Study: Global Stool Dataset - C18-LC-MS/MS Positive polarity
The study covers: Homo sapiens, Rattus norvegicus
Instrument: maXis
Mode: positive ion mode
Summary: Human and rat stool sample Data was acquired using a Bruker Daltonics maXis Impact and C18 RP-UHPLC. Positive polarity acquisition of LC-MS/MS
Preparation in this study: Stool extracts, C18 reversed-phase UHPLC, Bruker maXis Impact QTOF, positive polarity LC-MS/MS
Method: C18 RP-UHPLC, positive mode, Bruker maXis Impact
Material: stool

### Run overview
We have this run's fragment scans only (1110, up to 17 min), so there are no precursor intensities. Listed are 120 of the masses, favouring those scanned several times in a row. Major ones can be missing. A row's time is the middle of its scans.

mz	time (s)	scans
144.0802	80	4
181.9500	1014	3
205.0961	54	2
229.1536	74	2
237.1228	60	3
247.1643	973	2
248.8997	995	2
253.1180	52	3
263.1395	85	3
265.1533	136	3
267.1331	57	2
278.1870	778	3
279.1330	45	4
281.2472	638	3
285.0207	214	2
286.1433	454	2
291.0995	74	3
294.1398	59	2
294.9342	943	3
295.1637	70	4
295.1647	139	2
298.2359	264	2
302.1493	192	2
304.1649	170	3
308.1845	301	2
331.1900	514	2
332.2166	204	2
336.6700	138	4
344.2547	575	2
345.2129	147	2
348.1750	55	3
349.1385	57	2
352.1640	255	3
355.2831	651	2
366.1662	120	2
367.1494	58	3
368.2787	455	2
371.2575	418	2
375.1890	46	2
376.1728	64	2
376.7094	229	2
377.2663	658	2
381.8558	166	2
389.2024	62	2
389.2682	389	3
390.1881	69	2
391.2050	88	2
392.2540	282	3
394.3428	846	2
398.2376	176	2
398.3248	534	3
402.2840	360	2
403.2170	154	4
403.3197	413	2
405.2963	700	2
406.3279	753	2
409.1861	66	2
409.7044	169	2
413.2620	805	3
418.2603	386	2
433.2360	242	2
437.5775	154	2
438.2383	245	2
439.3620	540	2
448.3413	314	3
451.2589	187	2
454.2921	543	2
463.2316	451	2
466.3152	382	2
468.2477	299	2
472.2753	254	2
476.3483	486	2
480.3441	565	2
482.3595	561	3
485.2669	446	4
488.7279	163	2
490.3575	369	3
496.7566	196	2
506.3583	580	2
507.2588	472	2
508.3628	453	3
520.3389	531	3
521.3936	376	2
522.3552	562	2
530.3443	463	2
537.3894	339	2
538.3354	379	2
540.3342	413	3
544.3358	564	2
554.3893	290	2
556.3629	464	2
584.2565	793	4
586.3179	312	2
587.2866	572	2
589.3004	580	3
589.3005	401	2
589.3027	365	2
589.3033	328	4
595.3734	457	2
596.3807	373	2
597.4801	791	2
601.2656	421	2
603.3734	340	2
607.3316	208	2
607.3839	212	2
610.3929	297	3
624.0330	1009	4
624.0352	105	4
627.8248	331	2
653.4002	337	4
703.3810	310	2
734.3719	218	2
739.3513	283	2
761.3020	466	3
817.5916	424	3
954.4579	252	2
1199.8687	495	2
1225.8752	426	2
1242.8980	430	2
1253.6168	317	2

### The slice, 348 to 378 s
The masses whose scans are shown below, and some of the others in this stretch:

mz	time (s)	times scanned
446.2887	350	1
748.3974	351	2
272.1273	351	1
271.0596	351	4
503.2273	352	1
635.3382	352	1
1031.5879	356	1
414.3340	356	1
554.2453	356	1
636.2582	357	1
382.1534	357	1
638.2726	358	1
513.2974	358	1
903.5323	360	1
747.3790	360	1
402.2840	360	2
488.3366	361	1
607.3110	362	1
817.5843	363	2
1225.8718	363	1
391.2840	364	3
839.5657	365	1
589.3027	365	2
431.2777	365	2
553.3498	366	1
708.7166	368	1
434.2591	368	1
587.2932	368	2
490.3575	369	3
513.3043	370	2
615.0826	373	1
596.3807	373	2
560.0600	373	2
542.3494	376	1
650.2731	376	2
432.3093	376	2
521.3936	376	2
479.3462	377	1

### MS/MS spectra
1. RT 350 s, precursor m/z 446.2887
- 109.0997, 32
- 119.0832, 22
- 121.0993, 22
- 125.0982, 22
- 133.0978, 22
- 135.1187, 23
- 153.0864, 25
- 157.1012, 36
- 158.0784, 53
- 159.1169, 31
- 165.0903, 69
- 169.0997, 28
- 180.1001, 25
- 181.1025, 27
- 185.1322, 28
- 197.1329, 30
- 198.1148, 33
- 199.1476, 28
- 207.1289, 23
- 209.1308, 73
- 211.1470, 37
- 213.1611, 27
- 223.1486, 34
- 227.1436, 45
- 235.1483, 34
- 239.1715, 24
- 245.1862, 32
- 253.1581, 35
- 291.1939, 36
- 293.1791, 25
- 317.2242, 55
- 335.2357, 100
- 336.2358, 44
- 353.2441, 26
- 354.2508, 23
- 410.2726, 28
The ion is C26H40NO5+.

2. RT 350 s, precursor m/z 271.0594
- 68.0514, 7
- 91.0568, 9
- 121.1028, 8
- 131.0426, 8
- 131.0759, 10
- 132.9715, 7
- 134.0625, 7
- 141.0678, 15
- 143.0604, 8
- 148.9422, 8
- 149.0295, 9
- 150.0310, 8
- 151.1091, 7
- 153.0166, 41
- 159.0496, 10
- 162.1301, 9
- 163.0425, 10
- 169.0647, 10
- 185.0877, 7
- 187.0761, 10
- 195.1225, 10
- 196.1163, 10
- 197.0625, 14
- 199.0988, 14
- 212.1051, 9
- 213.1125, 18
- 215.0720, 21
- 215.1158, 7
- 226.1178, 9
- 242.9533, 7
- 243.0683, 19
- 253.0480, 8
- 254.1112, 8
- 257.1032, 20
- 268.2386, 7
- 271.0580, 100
The ion is C15H11O5+.

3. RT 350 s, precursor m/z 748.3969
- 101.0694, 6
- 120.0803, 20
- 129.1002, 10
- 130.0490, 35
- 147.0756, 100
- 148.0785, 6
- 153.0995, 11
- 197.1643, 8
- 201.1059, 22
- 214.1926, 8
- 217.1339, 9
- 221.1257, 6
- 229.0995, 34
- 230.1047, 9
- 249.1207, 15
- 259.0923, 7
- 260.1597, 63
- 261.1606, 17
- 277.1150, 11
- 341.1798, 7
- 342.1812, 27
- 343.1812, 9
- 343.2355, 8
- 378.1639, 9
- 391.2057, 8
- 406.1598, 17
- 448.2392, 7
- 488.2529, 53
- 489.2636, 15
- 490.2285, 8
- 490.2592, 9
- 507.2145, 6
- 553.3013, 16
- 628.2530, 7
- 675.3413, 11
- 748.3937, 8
Low-mass fragments fit 130.0490 C5H8NO3+, 120.0803 C8H10N+, 101.0694 C4H9N2O+. Possible markers: 120.0803 (phenylalanine immonium).

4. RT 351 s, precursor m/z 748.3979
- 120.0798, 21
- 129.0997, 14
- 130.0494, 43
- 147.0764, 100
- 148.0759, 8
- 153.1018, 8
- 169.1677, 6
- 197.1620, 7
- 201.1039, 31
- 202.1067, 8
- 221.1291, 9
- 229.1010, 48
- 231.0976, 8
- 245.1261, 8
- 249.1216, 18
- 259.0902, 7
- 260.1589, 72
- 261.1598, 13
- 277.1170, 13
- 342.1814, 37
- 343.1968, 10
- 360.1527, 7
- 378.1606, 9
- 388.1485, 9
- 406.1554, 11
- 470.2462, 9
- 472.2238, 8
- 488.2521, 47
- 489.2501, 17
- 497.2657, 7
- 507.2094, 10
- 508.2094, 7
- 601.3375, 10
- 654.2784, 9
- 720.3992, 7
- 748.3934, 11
Low-mass fragments fit 153.1018 C8H13N2O+, 130.0494 C5H8NO3+, 120.0798 C8H10N+. Possible markers: 120.0798 (phenylalanine immonium).

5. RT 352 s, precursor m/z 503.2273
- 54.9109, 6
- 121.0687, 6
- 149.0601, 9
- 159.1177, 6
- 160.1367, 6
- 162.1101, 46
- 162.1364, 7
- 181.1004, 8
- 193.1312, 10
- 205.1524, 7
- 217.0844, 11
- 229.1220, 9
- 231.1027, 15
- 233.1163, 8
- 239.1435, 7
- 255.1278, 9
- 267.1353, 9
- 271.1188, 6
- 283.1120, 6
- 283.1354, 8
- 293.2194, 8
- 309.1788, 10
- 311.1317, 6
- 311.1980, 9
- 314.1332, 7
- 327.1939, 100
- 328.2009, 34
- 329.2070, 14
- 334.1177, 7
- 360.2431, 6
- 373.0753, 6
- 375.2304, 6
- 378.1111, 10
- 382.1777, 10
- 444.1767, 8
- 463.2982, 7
Losses from the precursor: C6H8O6 to 327.1939.

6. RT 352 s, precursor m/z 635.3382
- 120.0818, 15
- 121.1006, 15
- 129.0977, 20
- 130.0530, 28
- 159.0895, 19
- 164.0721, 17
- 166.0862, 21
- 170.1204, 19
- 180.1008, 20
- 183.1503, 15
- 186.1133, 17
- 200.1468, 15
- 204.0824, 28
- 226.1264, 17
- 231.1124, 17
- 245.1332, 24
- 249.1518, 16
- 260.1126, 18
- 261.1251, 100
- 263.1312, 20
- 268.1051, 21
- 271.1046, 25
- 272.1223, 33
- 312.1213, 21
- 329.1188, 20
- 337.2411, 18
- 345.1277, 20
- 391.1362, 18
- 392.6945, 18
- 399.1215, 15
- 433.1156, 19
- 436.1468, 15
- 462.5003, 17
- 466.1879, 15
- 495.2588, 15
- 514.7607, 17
Low-mass fragments fit 121.1006 C9H13+.

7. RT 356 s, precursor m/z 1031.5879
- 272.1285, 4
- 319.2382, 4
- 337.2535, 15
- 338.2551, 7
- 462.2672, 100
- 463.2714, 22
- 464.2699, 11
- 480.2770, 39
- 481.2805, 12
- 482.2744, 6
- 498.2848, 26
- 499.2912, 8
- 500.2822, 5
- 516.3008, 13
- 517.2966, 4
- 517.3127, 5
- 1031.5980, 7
The ion is C52H91N2O14S2+.
Peaks:
  m/z 337.2535 C21H37OS+
  m/z 272.1285 C13H22NO3S+

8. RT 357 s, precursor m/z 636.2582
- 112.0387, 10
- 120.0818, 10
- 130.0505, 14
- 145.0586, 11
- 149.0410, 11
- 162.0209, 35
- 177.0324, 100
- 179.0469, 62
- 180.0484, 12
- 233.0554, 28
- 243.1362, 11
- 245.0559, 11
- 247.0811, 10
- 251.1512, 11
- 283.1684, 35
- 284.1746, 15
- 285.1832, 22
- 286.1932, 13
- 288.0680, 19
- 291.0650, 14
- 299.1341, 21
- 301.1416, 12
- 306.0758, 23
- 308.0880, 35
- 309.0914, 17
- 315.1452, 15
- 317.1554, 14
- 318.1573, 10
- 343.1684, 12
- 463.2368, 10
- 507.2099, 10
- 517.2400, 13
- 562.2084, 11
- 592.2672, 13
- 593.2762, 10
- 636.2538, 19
Losses from the precursor: CO2 to 592.2672. Low-mass fragments fit 112.0387 C5H6NO2+.

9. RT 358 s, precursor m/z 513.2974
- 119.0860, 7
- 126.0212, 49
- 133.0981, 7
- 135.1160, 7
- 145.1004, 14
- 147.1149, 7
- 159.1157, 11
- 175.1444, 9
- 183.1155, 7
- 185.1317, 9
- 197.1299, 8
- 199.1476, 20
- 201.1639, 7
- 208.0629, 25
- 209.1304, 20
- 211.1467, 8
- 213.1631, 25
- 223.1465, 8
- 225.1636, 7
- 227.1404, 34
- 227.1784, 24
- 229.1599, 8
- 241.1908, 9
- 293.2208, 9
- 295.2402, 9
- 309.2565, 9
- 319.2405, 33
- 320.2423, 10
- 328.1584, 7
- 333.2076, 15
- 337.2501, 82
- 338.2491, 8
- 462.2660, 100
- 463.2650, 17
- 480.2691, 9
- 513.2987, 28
Low-mass fragments fit 159.1157 C12H15+, 145.1004 C11H13+, 135.1160 C10H15+. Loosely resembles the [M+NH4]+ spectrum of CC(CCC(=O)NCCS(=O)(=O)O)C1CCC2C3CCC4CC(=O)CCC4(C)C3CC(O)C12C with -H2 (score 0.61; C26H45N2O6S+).

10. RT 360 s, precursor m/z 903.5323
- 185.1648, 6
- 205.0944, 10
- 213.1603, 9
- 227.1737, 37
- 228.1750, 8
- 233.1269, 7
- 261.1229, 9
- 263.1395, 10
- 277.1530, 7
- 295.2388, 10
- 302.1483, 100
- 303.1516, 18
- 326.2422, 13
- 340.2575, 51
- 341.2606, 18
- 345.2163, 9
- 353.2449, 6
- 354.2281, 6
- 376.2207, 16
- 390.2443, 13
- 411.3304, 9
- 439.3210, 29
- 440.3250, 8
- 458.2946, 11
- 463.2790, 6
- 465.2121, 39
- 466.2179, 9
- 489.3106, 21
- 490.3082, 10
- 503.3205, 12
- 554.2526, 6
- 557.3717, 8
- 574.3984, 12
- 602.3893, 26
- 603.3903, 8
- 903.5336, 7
Ion formula probably C48H71N8O9+.
Peaks:
  m/z 903.5336 precursor
  m/z 458.2946 C21H40N5O6+
  m/z 411.3304 C22H43N4O3+
  m/z 354.2281 C20H28N5O+
  m/z 340.2575 C18H34N3O3+
  m/z 326.2422 C17H32N3O3+
  m/z 302.1483 C16H20N3O3+
  m/z 295.2388 C22H31+
  m/z 277.1530 C15H21N2O3+
  m/z 263.1395 C17H17N3+•
  m/z 261.1229 C14H17N2O3+
  m/z 233.1269 C13H17N2O2+
  m/z 227.1737 C12H23N2O2+
  m/z 185.1648 C10H21N2O+

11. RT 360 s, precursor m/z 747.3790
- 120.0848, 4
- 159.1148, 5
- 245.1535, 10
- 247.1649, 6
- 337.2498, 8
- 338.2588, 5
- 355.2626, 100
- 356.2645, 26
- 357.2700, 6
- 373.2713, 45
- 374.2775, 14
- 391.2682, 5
Ion C36H59O16+, likely [M+H]+ of C36H58O16; structure open.
Peaks:
  m/z 391.2682 C20H39O7+
  m/z 373.2713 C24H37O3+
  m/z 355.2626 C24H35O2+
  m/z 337.2498 C24H33O+
  m/z 245.1535 C16H21O2+
Chance of each structure for C36H58O16 [M+H]+:
  CC(CCC(=O)O)C1CCC2C3C(O)CC4CC(OC5OC(C(=O)O)C(OC6OC(CO)C(O)C(O)C6O)C(O)C5O)CCC4(C)C3CC(O)C12C (in silico) (0.10)
  CC(CCC(=O)O)C1CCC2C3C(O)CC4CC(OC5OC(CO)C(OC6OC(C(=O)O)C(O)C(O)C6O)C(O)C5O)CCC4(C)C3CC(O)C12C (in silico) (0.04)
  something else (0.86)

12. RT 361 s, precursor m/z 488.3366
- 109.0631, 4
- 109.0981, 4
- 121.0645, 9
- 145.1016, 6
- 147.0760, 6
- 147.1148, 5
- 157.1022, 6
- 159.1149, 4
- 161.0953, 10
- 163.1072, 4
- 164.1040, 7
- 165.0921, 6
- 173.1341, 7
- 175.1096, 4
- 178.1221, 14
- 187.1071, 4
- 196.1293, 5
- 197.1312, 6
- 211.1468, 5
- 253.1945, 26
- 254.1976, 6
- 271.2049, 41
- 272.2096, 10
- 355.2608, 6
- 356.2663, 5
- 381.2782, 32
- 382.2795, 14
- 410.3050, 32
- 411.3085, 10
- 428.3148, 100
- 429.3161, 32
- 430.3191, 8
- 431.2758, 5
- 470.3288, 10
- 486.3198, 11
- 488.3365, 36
Ion C29H46NO5+, likely [M+H]+ of C29H45NO5; structure open. Class: Steroids and steroid derivatives.
Peaks:
  m/z 488.3365 precursor
  m/z 431.2758 C26H39O5+ (C3H7N lost)
  m/z 428.3148 C27H42NO3+ (C2H4O2 lost)
  m/z 410.3050 C27H40NO2+ (C2H6O3 lost)
  m/z 381.2782 C26H37O2+ (C3H9NO3 lost)
  m/z 355.2608 C24H35O2+ (C5H11NO3 lost)
  m/z 271.2049 C19H27O+
  m/z 253.1945 C19H25+
  m/z 211.1468 C16H19+
  m/z 197.1312 C15H17+
  m/z 178.1221 C11H16NO+
  m/z 175.1096 C12H15O+
  m/z 161.0953 C11H13O+
  m/z 159.1149 C12H15+
  m/z 121.0645 C8H9O+
  m/z 109.0631 C7H9O+

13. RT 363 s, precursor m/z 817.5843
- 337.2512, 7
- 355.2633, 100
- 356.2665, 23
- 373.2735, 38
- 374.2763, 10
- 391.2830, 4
The ion is C48H81O10+.
Peaks:
  m/z 391.2830 C24H39O4+
  m/z 373.2735 C24H37O3+
  m/z 355.2633 C24H35O2+
  m/z 337.2512 C24H33O+

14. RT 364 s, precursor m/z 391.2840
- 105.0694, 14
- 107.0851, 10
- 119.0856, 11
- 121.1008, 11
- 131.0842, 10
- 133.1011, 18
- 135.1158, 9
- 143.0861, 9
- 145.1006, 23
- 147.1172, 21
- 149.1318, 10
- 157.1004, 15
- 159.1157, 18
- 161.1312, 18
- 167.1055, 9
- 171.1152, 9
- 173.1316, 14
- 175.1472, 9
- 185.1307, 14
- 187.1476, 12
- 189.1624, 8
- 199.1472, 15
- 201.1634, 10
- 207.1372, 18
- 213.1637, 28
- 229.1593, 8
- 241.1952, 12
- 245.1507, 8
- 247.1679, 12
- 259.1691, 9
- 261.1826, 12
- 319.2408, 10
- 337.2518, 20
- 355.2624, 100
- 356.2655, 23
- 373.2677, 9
The ion is C24H39O4+.
Peaks:
  m/z 355.2624 C24H35O2+ (2 H2O lost)
  m/z 337.2518 C24H33O+ (3 H2O lost)
  m/z 319.2408 C24H31+
  m/z 261.1826 C17H25O2+ (C7H14O2 lost)
  m/z 259.1691 C17H23O2+ (C7H16O2 lost)
  m/z 247.1679 C16H23O2+ (C8H16O2 lost)
  m/z 245.1507 C16H21O2+ (C8H18O2 lost)
  m/z 241.1952 C18H25+ (C6H14O4 lost)
  m/z 213.1637 C16H21+ (C8H18O4 lost)
  m/z 207.1372 C13H19O2+ (C11H20O2 lost)
  m/z 201.1634 C15H21+ (C9H18O4 lost)
  m/z 199.1472 C15H19+ (C9H20O4 lost)
  m/z 189.1624 C14H21+
  m/z 187.1476 C14H19+
  m/z 185.1307 C14H17+
  m/z 175.1472 C13H19+
  m/z 173.1316 C13H17+
  m/z 171.1152 C13H15+
  m/z 167.1055 C10H15O2+
  m/z 161.1312 C12H17+
  m/z 159.1157 C12H15+
  m/z 157.1004 C12H13+
  m/z 149.1318 C11H17+
  m/z 145.1006 C11H13+
  m/z 135.1158 C10H15+
  m/z 133.1011 C10H13+
  m/z 131.0842 C10H11+
  m/z 121.1008 C9H13+
  m/z 119.0856 C9H11+
  m/z 107.0851 C8H11+
  m/z 105.0694 C8H9+

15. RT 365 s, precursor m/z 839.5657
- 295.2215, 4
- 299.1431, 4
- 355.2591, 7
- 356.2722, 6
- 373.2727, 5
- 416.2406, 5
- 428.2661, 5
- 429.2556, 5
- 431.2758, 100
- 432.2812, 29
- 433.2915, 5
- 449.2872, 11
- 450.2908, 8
The ion is C48H80NaO10+.
Peaks:
  m/z 373.2727 C24H37O3+
  m/z 295.2215 C16H32NaO3+

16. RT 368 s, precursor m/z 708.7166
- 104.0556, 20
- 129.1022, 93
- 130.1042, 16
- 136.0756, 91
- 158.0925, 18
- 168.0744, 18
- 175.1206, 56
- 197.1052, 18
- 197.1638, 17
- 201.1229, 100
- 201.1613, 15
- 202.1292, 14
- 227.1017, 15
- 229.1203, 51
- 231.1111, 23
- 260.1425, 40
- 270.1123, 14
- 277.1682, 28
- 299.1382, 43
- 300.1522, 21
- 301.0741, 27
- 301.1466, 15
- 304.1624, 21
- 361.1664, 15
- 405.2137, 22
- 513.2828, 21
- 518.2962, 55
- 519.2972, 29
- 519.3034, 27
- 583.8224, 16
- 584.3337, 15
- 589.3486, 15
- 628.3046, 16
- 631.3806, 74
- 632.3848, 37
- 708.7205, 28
Low-mass fragments fit 136.0756 C8H10NO+, 129.1022 C6H13N2O+. Possible markers: 136.0756 (tyrosine immonium).

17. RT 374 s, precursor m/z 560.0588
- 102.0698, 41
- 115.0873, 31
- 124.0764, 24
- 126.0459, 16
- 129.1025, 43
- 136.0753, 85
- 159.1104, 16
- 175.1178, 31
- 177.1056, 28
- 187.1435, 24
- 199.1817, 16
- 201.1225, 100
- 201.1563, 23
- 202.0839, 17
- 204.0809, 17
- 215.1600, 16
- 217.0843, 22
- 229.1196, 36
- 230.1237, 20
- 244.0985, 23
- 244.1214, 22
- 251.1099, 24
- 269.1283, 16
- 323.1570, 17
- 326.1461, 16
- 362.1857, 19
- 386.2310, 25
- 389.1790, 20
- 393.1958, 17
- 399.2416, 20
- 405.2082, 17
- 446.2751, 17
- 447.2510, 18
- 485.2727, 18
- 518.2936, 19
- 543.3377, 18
Low-mass fragments fit 136.0753 C8H10NO+, 129.1025 C6H13N2O+. Possible markers: 136.0753 (tyrosine immonium).

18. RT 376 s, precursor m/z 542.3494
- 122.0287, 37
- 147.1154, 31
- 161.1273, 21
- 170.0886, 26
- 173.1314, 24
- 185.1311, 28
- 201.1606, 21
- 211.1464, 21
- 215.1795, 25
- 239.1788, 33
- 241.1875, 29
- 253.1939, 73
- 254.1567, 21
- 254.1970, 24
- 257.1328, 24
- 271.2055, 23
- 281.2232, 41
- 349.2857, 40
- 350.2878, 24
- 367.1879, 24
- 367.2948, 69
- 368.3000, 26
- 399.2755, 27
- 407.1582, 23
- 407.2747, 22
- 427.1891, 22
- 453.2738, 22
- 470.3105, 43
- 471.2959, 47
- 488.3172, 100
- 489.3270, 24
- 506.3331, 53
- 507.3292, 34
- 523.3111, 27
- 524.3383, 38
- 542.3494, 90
Ion C29H52NO6S+, likely [M+H]+ of C29H51NO6S; structure open.
Peaks:
  m/z 542.3494 precursor
  m/z 524.3383 C29H50NO5S+ (H2O lost)
  m/z 489.3270 C29H47NO3S+•
  m/z 488.3172 C29H46NO3S+ (3 H2O lost)
  m/z 471.2959 C25H45NO5S+•
  m/z 349.2857 C26H37+
  m/z 281.2232 C21H29+
  m/z 271.2055 C19H27O+
  m/z 257.1328 C17H21S+
  m/z 253.1939 C19H25+
  m/z 239.1788 C18H23+
  m/z 215.1795 C16H23+
  m/z 211.1464 C16H19+
  m/z 185.1311 C14H17+
  m/z 173.1314 C13H17+
  m/z 147.1154 C11H15+

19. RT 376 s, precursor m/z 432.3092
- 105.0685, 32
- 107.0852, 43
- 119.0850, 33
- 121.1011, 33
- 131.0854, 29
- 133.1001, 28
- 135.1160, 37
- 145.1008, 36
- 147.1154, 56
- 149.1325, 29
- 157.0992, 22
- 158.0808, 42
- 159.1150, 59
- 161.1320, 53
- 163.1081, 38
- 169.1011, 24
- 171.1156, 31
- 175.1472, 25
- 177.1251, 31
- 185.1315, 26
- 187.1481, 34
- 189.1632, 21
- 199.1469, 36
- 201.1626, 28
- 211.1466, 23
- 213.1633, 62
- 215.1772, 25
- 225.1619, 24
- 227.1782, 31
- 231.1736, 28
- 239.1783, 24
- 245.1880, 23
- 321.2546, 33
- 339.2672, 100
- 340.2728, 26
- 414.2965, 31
The ion is C26H42NO4+. Class: Steroids and steroid derivatives.
Peaks:
  m/z 414.2965 C26H40NO3+ (H2O lost)
  m/z 339.2672 C24H35O+ (C2H7NO3 lost)
  m/z 321.2546 C24H33+
  m/z 245.1880 C17H25O+ (C9H17NO3 lost)
  m/z 239.1783 C18H23+ (C8H19NO4 lost)
  m/z 231.1736 C16H23O+
  m/z 227.1782 C17H23+
  m/z 225.1619 C17H21+
  m/z 215.1772 C16H23+
  m/z 213.1633 C16H21+
  m/z 211.1466 C16H19+
  m/z 201.1626 C15H21+
  m/z 199.1469 C15H19+
  m/z 189.1632 C14H21+
  m/z 187.1481 C14H19+
  m/z 185.1315 C14H17+
  m/z 175.1472 C13H19+
  m/z 171.1156 C13H15+
  m/z 169.1011 C13H13+
  m/z 161.1320 C12H17+
  m/z 159.1150 C12H15+
  m/z 158.0808 C7H12NO3+
  m/z 149.1325 C11H17+
  m/z 147.1154 C11H15+
  m/z 145.1008 C11H13+
  m/z 135.1160 C10H15+
  m/z 133.1001 C10H13+
  m/z 131.0854 C10H11+
  m/z 121.1011 C9H13+
  m/z 119.0850 C9H11+
  m/z 107.0852 C8H11+
  m/z 105.0685 C8H9+

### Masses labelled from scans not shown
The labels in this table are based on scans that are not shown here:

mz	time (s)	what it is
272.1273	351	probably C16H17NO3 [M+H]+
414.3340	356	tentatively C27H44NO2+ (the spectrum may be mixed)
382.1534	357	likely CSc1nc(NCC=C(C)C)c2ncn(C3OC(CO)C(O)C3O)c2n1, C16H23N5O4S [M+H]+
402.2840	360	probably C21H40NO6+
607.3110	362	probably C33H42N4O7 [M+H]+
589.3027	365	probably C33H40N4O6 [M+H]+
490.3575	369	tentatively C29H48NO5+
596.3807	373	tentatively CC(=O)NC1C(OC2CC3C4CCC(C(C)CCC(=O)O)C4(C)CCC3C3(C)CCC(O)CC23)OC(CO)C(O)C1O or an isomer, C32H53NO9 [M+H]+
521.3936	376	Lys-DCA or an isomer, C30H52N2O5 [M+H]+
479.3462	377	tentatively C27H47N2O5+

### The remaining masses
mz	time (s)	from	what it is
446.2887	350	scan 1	probably C26H40NO5+
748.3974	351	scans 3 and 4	not assigned
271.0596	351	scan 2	probably C15H11O5+
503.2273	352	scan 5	not assigned
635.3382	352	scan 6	not assigned
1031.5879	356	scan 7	C52H91N2O14S2+
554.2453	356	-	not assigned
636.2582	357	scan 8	not assigned
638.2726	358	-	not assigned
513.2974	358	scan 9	not assigned
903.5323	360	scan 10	tentatively C48H71N8O9+
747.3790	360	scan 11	probably C36H58O16 [M+H]+
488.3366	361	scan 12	probably C29H45NO5 [M+H]+
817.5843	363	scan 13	C48H81O10+
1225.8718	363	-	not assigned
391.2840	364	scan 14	C24H39O4+
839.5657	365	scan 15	C48H80NaO10+
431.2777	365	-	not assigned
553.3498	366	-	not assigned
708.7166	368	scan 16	not assigned
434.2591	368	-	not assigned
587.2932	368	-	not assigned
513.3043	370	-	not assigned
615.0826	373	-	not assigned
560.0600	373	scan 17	not assigned
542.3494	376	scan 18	probably C29H51NO6S [M+H]+
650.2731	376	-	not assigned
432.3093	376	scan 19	C26H42NO4+